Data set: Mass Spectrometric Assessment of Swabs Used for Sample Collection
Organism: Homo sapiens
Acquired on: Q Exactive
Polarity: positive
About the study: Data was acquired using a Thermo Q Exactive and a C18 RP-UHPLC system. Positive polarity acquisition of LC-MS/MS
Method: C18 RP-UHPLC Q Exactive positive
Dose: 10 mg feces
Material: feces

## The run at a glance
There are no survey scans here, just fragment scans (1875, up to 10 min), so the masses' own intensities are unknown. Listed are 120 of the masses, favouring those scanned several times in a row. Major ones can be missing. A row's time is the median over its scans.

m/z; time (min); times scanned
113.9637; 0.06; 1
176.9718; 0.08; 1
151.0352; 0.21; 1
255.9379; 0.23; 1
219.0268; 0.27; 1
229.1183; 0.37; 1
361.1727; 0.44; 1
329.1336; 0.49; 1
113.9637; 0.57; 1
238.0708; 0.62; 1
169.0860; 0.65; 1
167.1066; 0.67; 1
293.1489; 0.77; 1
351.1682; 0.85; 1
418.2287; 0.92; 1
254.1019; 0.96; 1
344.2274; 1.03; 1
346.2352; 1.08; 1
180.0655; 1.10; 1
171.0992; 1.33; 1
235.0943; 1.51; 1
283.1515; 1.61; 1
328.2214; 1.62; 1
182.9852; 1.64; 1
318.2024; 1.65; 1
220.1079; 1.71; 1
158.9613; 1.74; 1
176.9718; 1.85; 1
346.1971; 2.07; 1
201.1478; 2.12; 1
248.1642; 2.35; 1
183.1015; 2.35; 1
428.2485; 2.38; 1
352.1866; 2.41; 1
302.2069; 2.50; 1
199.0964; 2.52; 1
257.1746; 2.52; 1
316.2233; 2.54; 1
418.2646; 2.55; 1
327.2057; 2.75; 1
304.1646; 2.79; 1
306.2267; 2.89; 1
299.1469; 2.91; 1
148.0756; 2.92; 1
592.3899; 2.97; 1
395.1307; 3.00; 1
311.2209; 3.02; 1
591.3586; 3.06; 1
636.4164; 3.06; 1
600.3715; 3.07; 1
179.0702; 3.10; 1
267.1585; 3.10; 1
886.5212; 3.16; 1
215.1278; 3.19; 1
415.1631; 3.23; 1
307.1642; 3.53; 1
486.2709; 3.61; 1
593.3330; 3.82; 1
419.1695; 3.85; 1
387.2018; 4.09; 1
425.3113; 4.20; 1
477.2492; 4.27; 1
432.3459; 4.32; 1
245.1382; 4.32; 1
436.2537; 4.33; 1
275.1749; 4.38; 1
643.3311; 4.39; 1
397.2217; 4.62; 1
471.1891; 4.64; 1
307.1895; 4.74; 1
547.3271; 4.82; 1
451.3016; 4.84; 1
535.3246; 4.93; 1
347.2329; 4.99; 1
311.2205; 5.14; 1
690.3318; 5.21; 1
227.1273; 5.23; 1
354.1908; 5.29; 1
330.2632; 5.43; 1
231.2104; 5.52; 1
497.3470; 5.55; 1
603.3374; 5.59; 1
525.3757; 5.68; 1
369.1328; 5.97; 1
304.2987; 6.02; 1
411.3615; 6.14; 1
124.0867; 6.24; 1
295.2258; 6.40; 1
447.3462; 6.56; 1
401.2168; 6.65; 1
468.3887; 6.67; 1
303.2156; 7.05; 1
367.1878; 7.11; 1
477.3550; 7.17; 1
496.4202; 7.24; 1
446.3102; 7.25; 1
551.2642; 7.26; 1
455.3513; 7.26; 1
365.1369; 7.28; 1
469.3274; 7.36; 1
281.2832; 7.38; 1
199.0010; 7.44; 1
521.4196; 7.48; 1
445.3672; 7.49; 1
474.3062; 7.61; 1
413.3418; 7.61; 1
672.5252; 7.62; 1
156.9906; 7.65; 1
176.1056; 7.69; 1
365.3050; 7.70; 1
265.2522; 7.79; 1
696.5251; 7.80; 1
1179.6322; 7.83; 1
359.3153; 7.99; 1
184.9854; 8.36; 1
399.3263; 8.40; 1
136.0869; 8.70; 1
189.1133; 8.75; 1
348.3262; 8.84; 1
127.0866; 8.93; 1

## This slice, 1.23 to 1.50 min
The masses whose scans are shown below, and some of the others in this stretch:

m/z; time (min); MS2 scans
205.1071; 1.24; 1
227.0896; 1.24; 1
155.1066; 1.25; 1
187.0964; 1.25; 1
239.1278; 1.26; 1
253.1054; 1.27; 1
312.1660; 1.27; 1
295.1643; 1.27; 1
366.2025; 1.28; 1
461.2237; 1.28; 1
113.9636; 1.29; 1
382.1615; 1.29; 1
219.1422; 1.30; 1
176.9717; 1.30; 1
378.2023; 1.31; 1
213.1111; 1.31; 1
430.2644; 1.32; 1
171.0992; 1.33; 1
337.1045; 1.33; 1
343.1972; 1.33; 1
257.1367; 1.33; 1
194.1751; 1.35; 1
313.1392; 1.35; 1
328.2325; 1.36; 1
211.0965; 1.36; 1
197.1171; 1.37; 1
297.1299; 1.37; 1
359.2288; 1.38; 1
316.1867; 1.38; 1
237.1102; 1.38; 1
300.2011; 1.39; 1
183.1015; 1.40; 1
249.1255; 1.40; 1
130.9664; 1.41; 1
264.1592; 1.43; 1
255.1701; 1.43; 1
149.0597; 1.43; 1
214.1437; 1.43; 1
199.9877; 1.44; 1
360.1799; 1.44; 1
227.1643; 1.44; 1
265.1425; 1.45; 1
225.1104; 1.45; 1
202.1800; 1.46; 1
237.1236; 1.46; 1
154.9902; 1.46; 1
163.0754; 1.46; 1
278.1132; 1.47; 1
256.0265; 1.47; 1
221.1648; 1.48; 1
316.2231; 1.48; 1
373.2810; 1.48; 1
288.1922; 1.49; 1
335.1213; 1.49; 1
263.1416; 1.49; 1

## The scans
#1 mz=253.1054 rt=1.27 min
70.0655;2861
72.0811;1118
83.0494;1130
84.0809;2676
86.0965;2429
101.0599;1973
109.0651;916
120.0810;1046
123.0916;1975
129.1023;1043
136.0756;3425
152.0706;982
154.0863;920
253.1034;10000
Low-mass fragments fit 123.0916 C7H11N2+, 120.0810 C8H10N+, 109.0651 C7H9O+, 101.0599 C5H9O2+, 86.0965 C5H12N+, 84.0809 C5H10N+, 83.0494 C5H7O+, 72.0811 C4H10N+, 70.0655 C4H8N+. Often a marker: 120.0810 (phenylalanine immonium), 86.0965 (leucine or isoleucine immonium), 84.0809 (lysine or pipecolate immonium); isomers are possible. Formula candidates: C7H18N4O4P+, score 0.12.

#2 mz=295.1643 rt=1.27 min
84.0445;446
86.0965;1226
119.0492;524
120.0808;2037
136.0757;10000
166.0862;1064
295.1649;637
Putatively H-Tyr-Leu-OH (C15H22N2O4, [M+H]+): c1(CC(N)C(=O)NC(CC(C)C)C(=O)O)ccc(O)cc1 Stereochemistry is not determined. Class: Carboxylic acids and derivatives.
Peak formulas, by exact mass:
- 295.1649 = precursor
- 166.0862 = C9H12NO2+
- 136.0757 = C8H10NO+
- 120.0808 = C8H10N+
- 119.0492 = C8H7O+
- 86.0965 = C5H12N+
- 84.0445 = C4H6NO+

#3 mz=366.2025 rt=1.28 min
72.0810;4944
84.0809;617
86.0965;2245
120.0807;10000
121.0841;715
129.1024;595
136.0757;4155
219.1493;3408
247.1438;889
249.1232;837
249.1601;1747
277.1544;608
C18H28N3O5+; most likely C18H27N3O5 as [M+H]+. No structure assigned. Estimated probability 0.99. Likely class: Polypeptides.
Peak formulas, by exact mass:
- 277.1544 = C15H21N2O3+ (C3H7NO2 lost)
- 249.1601 = C14H21N2O2+
- 249.1232 = C13H17N2O3+
- 247.1438 = C14H19N2O2+
- 219.1493 = C13H19N2O+
- 136.0757 = C8H10NO+
- 129.1024 = C6H13N2O+
- 120.0807 = C8H10N+
- 86.0965 = C5H12N+
- 84.0809 = C5H10N+
- 72.0810 = C4H10N+

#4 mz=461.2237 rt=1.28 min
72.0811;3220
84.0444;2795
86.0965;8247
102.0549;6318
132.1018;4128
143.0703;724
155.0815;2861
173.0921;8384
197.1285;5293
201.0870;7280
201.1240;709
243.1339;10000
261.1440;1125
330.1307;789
C19H33N4O9+; most likely C19H32N4O9 as [M+H]+. No structure assigned. Estimated probability 0.99. Likely class: Polypeptides.
Peak formulas, by exact mass:
- 261.1440 = C11H21N2O5+
- 243.1339 = C11H19N2O4+
- 201.1240 = C9H17N2O3+
- 201.0870 = C8H13N2O4+
- 197.1285 = C10H17N2O2+
- 173.0921 = C7H13N2O3+
- 155.0815 = C7H11N2O2+
- 143.0703 = C7H11O3+
- 132.1018 = C6H14NO2+
- 102.0549 = C4H8NO2+
- 86.0965 = C5H12N+
- 84.0444 = C4H6NO+
- 72.0811 = C4H10N+

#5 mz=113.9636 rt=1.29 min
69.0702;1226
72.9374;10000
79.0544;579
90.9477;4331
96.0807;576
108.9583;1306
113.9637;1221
Reads as iron adduct ion (FeC2H4NO+). Estimated probability 0.97.

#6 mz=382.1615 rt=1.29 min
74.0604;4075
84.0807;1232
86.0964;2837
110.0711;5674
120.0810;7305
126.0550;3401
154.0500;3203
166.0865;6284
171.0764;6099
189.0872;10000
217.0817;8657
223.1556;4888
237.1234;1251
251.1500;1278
[M+H]+ of C17H23N3O7; a weak lead is Thr-Asp-Phe, CC(O)C(N)C(=O)NC(CC(=O)O)C(=O)NC(Cc1ccccc1)C(=O)O or something close to it. Estimated probability 0.66. Likely class: Polypeptides.
Peak formulas, by exact mass:
- 237.1234 = C12H17N2O3+
- 223.1556 = C13H21NO2+•
- 217.0817 = C8H13N2O5+
- 189.0872 = C7H13N2O4+
- 171.0764 = C7H11N2O3+
- 166.0865 = C9H12NO2+
- 154.0500 = C7H8NO3+
- 126.0550 = C6H8NO2+
- 120.0810 = C8H10N+
- 110.0711 = C5H8N3+
- 86.0964 = C5H12N+
- 84.0807 = C5H10N+
- 74.0604 = C3H8NO+

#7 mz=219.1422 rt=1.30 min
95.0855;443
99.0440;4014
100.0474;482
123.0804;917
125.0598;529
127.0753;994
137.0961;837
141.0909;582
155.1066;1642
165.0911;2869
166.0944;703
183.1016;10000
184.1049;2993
C10H20NO4+; most likely C10H16O4 as [M+NH4]+. No structure assigned. The selected precursor is its M+1 isotope peak. Estimated probability 0.92.

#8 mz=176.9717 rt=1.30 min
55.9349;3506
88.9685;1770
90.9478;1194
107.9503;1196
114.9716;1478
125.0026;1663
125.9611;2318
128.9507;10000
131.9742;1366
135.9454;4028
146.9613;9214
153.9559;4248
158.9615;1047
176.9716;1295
Reads as inorganic or metal-containing ion. Estimated probability 0.80.

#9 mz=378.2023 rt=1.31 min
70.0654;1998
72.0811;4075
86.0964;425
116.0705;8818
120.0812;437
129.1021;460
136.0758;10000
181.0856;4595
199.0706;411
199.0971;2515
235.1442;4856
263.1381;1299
[M+H]+ of C19H27N3O5; a weak lead is Tyr-Val-Pro, CC(C)C(NC(=O)C(N)Cc1ccc(O)cc1)C(=O)N1CCCC1C(=O)O or something close to it. Estimated probability 0.53. Likely class: Carboxylic acids and derivatives.
Peak formulas, by exact mass:
- 263.1381 = C14H19N2O3+
- 235.1442 = C13H19N2O2+
- 199.0971 = C10H15O4+
- 199.0706 = C8H11N2O4+
- 181.0856 = C10H13O3+
- 136.0758 = C8H10NO+
- 129.1021 = C6H13N2O+
- 120.0812 = C8H10N+
- 116.0705 = C5H10NO2+
- 86.0964 = C5H12N+
- 72.0811 = C4H10N+
- 70.0654 = C4H8N+

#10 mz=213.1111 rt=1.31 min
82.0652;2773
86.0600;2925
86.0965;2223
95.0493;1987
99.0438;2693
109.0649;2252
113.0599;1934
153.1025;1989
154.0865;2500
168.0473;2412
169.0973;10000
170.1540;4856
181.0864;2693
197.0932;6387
Low-mass fragments fit 154.0865 C8H12NO2+, 153.1025 C8H13N2O+, 113.0599 C6H9O2+, 109.0649 C7H9O+, 95.0493 C6H7O+, 82.0652 C5H8N+.

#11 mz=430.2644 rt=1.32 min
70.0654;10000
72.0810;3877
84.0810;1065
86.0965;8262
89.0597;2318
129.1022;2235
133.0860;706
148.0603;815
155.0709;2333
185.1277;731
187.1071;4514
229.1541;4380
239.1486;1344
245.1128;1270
Low-mass fragments fit 155.0709 C8H11O3+, 89.0597 C4H9O2+, 86.0965 C5H12N+, 84.0810 C5H10N+, 72.0810 C4H10N+, 70.0654 C4H8N+. Often a marker: 89.0597 (polyethylene glycol unit), 86.0965 (leucine or isoleucine immonium), 70.0654 (proline immonium); isomers are possible.

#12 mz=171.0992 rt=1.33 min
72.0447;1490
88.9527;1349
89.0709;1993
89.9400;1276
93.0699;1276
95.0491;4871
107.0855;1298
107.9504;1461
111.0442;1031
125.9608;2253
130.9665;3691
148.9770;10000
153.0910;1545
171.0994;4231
Best ion formula, uncertain: C7H16NaO3+. Another ion of the same compound would help confirm this. Some main peaks are unassigned, so the spectrum may be mixed.

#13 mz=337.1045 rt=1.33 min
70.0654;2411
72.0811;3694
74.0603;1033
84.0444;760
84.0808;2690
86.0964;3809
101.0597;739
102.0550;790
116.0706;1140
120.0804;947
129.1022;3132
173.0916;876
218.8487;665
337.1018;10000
Low-mass fragments fit 173.0916 C7H13N2O3+, 120.0804 C8H10N+, 116.0706 C5H10NO2+, 102.0550 C4H8NO2+, 86.0964 C5H12N+, 84.0808 C5H10N+, 84.0444 C4H6NO+, 74.0603 C3H8NO+, 72.0811 C4H10N+, 70.0654 C4H8N+. Often a marker: 120.0804 (phenylalanine immonium), 86.0964 (leucine or isoleucine immonium), 84.0808 (lysine or pipecolate immonium); isomers are possible. Formula candidates: C16H13N6O3+, score 0.13.

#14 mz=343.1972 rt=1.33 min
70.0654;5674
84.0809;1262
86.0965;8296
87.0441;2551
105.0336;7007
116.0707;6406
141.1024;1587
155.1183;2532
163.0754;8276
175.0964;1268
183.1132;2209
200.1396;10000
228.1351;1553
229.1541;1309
C15H27N4O5+; most likely C15H26N4O5 as [M+H]+. No structure assigned. Estimated probability 0.95. Likely class: Carboxylic acids and derivatives.
Chance of each structure for C15H26N4O5 [M+H]+:
- Asn-Ile-Pro, CCC(C)C(NC(=O)C(N)CC(N)=O)C(=O)N1CCCC1C(=O)O 27%
- Asn-Leu-Pro, CC(C)CC(NC(=O)C(N)CC(N)=O)C(=O)N1CCCC1C(=O)O 9%
- none of these 64%
Peak formulas, by exact mass:
- 229.1541 = C11H21N2O3+
- 228.1351 = C10H18N3O3+
- 200.1396 = C9H18N3O2+
- 183.1132 = C9H15N2O2+
- 175.0964 = C8H15O4+
- 163.0754 = C10H11O2+
- 155.1183 = C8H15N2O+
- 141.1024 = C7H13N2O+
- 116.0707 = C5H10NO2+
- 105.0336 = C7H5O+
- 87.0441 = C4H7O2+
- 86.0965 = C5H12N+
- 84.0809 = C5H10N+
- 70.0654 = C4H8N+

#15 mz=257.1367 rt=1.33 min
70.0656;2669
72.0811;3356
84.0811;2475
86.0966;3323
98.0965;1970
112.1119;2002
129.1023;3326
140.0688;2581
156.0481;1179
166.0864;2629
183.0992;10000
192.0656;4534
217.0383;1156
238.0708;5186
Low-mass fragments fit 112.1119 C7H14N+, 98.0965 C6H12N+, 86.0966 C5H12N+, 84.0811 C5H10N+, 72.0811 C4H10N+, 70.0656 C4H8N+. Often a marker: 86.0966 (leucine or isoleucine immonium), 84.0811 (lysine or pipecolate immonium), 70.0656 (proline immonium); isomers are possible.

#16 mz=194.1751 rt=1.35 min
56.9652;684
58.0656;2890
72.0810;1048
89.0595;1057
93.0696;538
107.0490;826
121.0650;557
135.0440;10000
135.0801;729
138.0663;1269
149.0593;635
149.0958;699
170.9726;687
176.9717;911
No confident match or formula.

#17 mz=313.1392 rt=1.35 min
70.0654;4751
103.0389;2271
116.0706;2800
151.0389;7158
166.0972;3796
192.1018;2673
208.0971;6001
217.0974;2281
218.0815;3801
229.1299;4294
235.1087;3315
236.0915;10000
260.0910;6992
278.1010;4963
The ion is C14H21N2O6+. Estimated probability 0.93.
Peak formulas, by exact mass:
- 278.1010 = C14H16NO5+ (H2O + NH3 lost)
- 260.0910 = C14H14NO4+ (2 H2O + NH3 lost)
- 236.0915 = C12H14NO4+ (C2H7NO2 lost)
- 235.1087 = C12H15N2O3+ (C2H6O3 lost)
- 218.0815 = C12H12NO3+
- 217.0974 = C12H13N2O2+
- 208.0971 = C11H14NO3+
- 192.1018 = C11H14NO2+
- 151.0389 = C8H7O3+
- 116.0706 = C5H10NO2+
- 103.0389 = C4H7O3+
- 70.0654 = C4H8N+

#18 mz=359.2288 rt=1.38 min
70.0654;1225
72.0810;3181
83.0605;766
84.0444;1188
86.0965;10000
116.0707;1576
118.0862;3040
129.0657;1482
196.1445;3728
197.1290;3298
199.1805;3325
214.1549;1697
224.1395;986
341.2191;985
C16H31N4O5+; most likely C16H30N4O5 as [M+H]+. No structure assigned. Estimated probability 0.99.
Chance of each structure for C16H30N4O5 [M+H]+:
- Gln-Leu-Val, CC(C)CC(NC(=O)C(N)CCC(N)=O)C(=O)NC(C(=O)O)C(C)C 12%
- Gln-Ile-Val, CCC(C)C(NC(=O)C(N)CCC(N)=O)C(=O)NC(C(=O)O)C(C)C 8%
- none of these 80%
Peak formulas, by exact mass:
- 341.2191 = C16H29N4O4+ (H2O lost)
- 224.1395 = C11H18N3O2+
- 214.1549 = C10H20N3O2+
- 199.1805 = C11H23N2O+
- 197.1290 = C10H17N2O2+
- 196.1445 = C10H18N3O+
- 129.0657 = C5H9N2O2+
- 118.0862 = C5H12NO2+
- 116.0707 = C5H10NO2+
- 86.0965 = C5H12N+
- 84.0444 = C4H6NO+
- 83.0605 = C4H7N2+
- 72.0810 = C4H10N+
- 70.0654 = C4H8N+

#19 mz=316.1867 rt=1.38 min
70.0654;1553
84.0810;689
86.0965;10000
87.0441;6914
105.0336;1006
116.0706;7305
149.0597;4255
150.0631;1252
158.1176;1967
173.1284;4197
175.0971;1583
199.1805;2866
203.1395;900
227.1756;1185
C14H26N3O5+; most likely C14H25N3O5 as [M+H]+. No structure assigned. Estimated probability 0.94. Likely class: Carboxylic acids and derivatives.
Chance of each structure for C14H25N3O5 [M+H]+:
- Ser-Ile-Pro, CCC(C)C(NC(=O)C(N)CO)C(=O)N1CCCC1C(=O)O 17%
- Ser-Leu-Pro, CC(C)CC(NC(=O)C(N)CO)C(=O)N1CCCC1C(=O)O 5%
- Ile-Ser-Pro, CCC(C)C(N)C(=O)NC(CO)C(=O)N1CCCC1C(=O)O 5%
- none of these 73%
Peak formulas, by exact mass:
- 227.1756 = C12H23N2O2+ (C2H3NO3 lost)
- 203.1395 = C9H19N2O3+
- 199.1805 = C11H23N2O+
- 175.0971 = C8H15O4+
- 173.1284 = C8H17N2O2+
- 158.1176 = C8H16NO2+
- 149.0597 = C9H9O2+
- 116.0706 = C5H10NO2+
- 105.0336 = C7H5O+
- 87.0441 = C4H7O2+
- 86.0965 = C5H12N+
- 84.0810 = C5H10N+
- 70.0654 = C4H8N+

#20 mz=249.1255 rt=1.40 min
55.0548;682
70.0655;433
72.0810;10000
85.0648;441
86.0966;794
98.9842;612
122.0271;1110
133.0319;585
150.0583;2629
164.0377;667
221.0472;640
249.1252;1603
C10H21N2O3S+; most likely C10H20N2O3S as [M+H]+. No structure assigned. Estimated probability 0.95. Likely class: Carboxylic acids and derivatives.
Chance of each structure for C10H20N2O3S [M+H]+:
- CSCCC(NC(=O)C(N)C(C)C)C(=O)O 28%
- none of these 72%
Peak formulas, by exact mass:
- 249.1252 = precursor
- 164.0377 = C5H10NO3S+ (C5H11N lost)
- 150.0583 = C5H12NO2S+ (C5H9NO lost)
- 133.0319 = C5H9O2S+
- 122.0271 = C3H8NO2S+
- 86.0966 = C5H12N+
- 85.0648 = C5H9O+
- 72.0810 = C4H10N+
- 70.0655 = C4H8N+
- 55.0548 = C4H7+

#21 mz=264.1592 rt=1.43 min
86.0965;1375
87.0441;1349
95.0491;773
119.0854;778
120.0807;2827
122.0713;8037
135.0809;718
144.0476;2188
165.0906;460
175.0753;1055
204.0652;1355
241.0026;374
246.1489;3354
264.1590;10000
C15H22NO3+; most likely C15H21NO3 as [M+H]+. No structure assigned.

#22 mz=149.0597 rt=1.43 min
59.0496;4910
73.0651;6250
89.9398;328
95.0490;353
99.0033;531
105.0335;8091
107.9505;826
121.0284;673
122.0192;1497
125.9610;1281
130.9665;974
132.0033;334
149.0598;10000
Best ion formula, uncertain: C9H9O2+. Possibly formed in the source.

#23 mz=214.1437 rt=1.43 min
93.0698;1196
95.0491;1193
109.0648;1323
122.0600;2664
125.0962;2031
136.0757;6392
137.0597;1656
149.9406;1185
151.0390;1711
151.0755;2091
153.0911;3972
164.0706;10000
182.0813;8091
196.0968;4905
Best ion formula, uncertain: C11H20NO3+.

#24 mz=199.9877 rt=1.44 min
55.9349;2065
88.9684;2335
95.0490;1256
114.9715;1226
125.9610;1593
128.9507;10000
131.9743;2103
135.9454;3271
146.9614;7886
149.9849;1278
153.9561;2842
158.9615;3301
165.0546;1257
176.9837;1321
Reads as inorganic or metal-containing ion. Estimated probability 0.80.

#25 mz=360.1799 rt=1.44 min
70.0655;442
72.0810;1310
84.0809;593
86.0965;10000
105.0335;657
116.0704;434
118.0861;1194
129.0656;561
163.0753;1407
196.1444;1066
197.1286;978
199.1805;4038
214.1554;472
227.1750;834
Best ion formula, uncertain: C20H26NO5+. The call may need more than this one scan. Estimated probability 0.63.
Peak formulas, by exact mass:
- 163.0753 = C10H11O2+
- 105.0335 = C7H5O+

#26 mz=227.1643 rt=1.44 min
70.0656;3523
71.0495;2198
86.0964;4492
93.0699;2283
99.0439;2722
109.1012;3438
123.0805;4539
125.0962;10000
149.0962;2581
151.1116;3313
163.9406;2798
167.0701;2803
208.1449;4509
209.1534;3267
Mass differences fit H2O to 209.1534. Low-mass fragments fit 125.0962 C8H13O+, 123.0805 C8H11O+, 109.1012 C8H13+, 93.0699 C7H9+, 71.0495 C4H7O+.

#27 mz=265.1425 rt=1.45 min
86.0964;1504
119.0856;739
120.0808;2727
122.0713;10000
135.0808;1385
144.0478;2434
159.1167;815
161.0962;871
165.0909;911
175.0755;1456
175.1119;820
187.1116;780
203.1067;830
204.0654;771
Low-mass fragments fit 159.1167 C12H15+, 135.0808 C9H11O+, 120.0808 C8H10N+, 119.0856 C9H11+, 86.0964 C5H12N+. Often a marker: 120.0808 (phenylalanine immonium), 86.0964 (leucine or isoleucine immonium); isomers are possible.

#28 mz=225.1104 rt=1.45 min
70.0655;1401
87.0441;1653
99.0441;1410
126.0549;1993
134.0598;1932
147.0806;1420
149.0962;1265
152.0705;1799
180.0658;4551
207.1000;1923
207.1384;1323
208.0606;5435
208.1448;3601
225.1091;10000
Mass differences fit H2O to 207.1000. Low-mass fragments fit 149.0962 C10H13O+, 87.0441 C4H7O2+, 70.0655 C4H8N+. Often a marker: 70.0655 (proline immonium); isomers are possible.

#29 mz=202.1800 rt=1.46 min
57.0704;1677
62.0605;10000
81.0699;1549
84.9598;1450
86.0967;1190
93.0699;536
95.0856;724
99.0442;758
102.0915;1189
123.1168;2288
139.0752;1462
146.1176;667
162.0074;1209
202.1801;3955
Likely 4-Hydroxy-1-(2-hydroxyethyl)-2,2,6,6-tetramethylpiperidine, CC1(C)CC(O)CC(C)(C)N1CCO (C11H23NO2, [M+H]+). Estimated probability 0.80.
Chance of each structure for C11H23NO2 [M+H]+:
- 4-Hydroxy-1-(2-hydroxyethyl)-2,2,6,6-tetramethylpiperidine, CC1(C)CC(O)CC(C)(C)N1CCO 80%
- none of these 20%
Peak formulas, by exact mass:
- 202.1801 = precursor
- 146.1176 = C7H16NO2+ (C4H8 lost)
- 123.1168 = C9H15+
- 102.0915 = C5H12NO+
- 99.0442 = C5H7O2+
- 95.0856 = C7H11+
- 93.0699 = C7H9+
- 86.0967 = C5H12N+
- 81.0699 = C6H9+
- 62.0605 = C2H8NO+
- 57.0704 = C4H9+

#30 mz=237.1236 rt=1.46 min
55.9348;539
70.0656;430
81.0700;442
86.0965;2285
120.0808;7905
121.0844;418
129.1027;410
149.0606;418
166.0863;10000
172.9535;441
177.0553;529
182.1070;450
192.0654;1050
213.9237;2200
C12H17N2O3+; most likely C12H16N2O3 as [M+H]+. No structure assigned. Estimated probability 0.95. Likely class: Carboxylic acids and derivatives.
Chance of each structure for C12H16N2O3 [M+H]+:
- Ala-phe, CC(N)C(=O)NC(Cc1ccccc1)C(=O)O 26%
- beta-Ala-Phe, NCCC(=O)NC(Cc1ccccc1)C(=O)O 5%
- 2-[[2-(methylamino)acetyl]amino]-3-phenylpropanoic acid, CNCC(=O)NC(Cc1ccccc1)C(=O)O (in silico) 3%
- none of these 66%
Peak formulas, by exact mass:
- 192.0654 = C10H10NO3+ (C2H7N lost)
- 177.0553 = C10H9O3+ (C2H8N2 lost)
- 166.0863 = C9H12NO2+ (C3H5NO lost)
- 149.0606 = C9H9O2+ (C3H8N2O lost)
- 129.1027 = C6H13N2O+
- 120.0808 = C8H10N+
- 86.0965 = C5H12N+
- 81.0700 = C6H9+
- 70.0656 = C4H8N+

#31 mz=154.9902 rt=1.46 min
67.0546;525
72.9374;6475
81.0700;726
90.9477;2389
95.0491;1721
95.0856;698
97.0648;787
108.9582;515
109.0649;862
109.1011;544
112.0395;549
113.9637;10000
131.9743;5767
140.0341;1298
Reads as inorganic or metal-containing ion. Estimated probability 0.80.

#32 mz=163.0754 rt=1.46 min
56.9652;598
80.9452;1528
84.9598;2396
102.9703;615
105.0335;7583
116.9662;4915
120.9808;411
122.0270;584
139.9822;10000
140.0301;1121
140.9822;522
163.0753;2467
The ion is C10H11O2+. Some main peaks are unassigned, so the spectrum may be mixed.

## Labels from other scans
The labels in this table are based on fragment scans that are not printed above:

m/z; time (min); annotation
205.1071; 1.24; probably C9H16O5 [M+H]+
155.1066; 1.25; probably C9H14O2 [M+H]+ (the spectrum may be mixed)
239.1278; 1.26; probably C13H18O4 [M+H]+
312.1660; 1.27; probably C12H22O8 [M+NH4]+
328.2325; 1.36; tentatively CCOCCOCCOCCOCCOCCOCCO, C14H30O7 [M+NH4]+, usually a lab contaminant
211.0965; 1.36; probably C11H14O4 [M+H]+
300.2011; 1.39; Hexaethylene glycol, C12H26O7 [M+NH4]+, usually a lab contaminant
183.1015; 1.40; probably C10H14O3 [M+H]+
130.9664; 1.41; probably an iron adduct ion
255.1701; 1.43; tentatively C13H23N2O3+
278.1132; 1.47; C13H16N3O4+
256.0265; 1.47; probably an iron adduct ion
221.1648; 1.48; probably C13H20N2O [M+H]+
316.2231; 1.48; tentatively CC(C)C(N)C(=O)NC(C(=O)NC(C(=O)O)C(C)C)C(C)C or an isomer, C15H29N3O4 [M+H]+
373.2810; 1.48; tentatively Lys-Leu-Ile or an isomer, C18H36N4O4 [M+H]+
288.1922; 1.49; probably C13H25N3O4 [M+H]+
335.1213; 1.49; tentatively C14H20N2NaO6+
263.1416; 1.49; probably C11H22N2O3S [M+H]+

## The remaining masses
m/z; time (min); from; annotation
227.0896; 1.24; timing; probably [M+Na]+ of the molecule that gives 205.1071 (C9H16O5)
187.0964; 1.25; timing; probably [M+H-H2O]+ of the molecule that gives 205.1071 (C9H16O5)
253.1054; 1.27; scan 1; unknown
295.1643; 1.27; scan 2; putatively H-Tyr-Leu-OH or an isomer, C15H22N2O4 [M+H]+
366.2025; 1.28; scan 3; probably C18H27N3O5 [M+H]+
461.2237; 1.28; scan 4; probably C19H32N4O9 [M+H]+
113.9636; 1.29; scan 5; probably an iron adduct ion
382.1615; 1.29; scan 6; tentatively Thr-Asp-Phe or an isomer, C17H23N3O7 [M+H]+
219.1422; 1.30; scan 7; perhaps an isotope peak of C10H20NO4+
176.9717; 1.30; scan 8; probably an inorganic or metal-containing ion
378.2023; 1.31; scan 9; tentatively Tyr-Val-Pro or an isomer, C19H27N3O5 [M+H]+
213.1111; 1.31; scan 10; unknown
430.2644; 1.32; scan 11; unknown
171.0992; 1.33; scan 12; tentatively C7H16NaO3+ (the spectrum may be mixed)
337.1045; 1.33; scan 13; unknown
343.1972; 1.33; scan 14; probably C15H26N4O5 [M+H]+
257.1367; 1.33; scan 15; unknown
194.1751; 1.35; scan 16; unknown
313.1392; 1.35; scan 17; C14H21N2O6+
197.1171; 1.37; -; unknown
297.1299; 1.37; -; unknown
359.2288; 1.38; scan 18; probably C16H30N4O5 [M+H]+
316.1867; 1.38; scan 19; probably C14H25N3O5 [M+H]+
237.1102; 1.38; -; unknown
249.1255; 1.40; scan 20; probably C10H20N2O3S [M+H]+
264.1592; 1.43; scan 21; probably C15H21NO3 [M+H]+
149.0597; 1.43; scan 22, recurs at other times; tentatively C9H9O2+ (perhaps background, or a peak's tail)
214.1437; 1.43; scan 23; tentatively C11H20NO3+
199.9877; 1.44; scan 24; probably an inorganic or metal-containing ion
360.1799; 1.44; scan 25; tentatively C20H26NO5+
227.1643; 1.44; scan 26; unknown
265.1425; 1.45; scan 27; unknown
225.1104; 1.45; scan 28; unknown
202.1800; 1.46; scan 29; likely 4-Hydroxy-1-(2-hydroxyethyl)-2,2,6,6-tetramethylpiperidine, C11H23NO2 [M+H]+, usually a lab contaminant
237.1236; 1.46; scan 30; probably C12H16N2O3 [M+H]+
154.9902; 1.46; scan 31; probably an inorganic or metal-containing ion
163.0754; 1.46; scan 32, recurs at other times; probably C10H11O2+ (the spectrum may be mixed) (perhaps background, or a peak's tail)

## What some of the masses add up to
- At 1.24 min, 3 masses probably come from one molecule, C9H16O5: 205.1071 [M+H]+, 227.0896 [M+Na]+ and 187.0964 [M+H-H2O]+.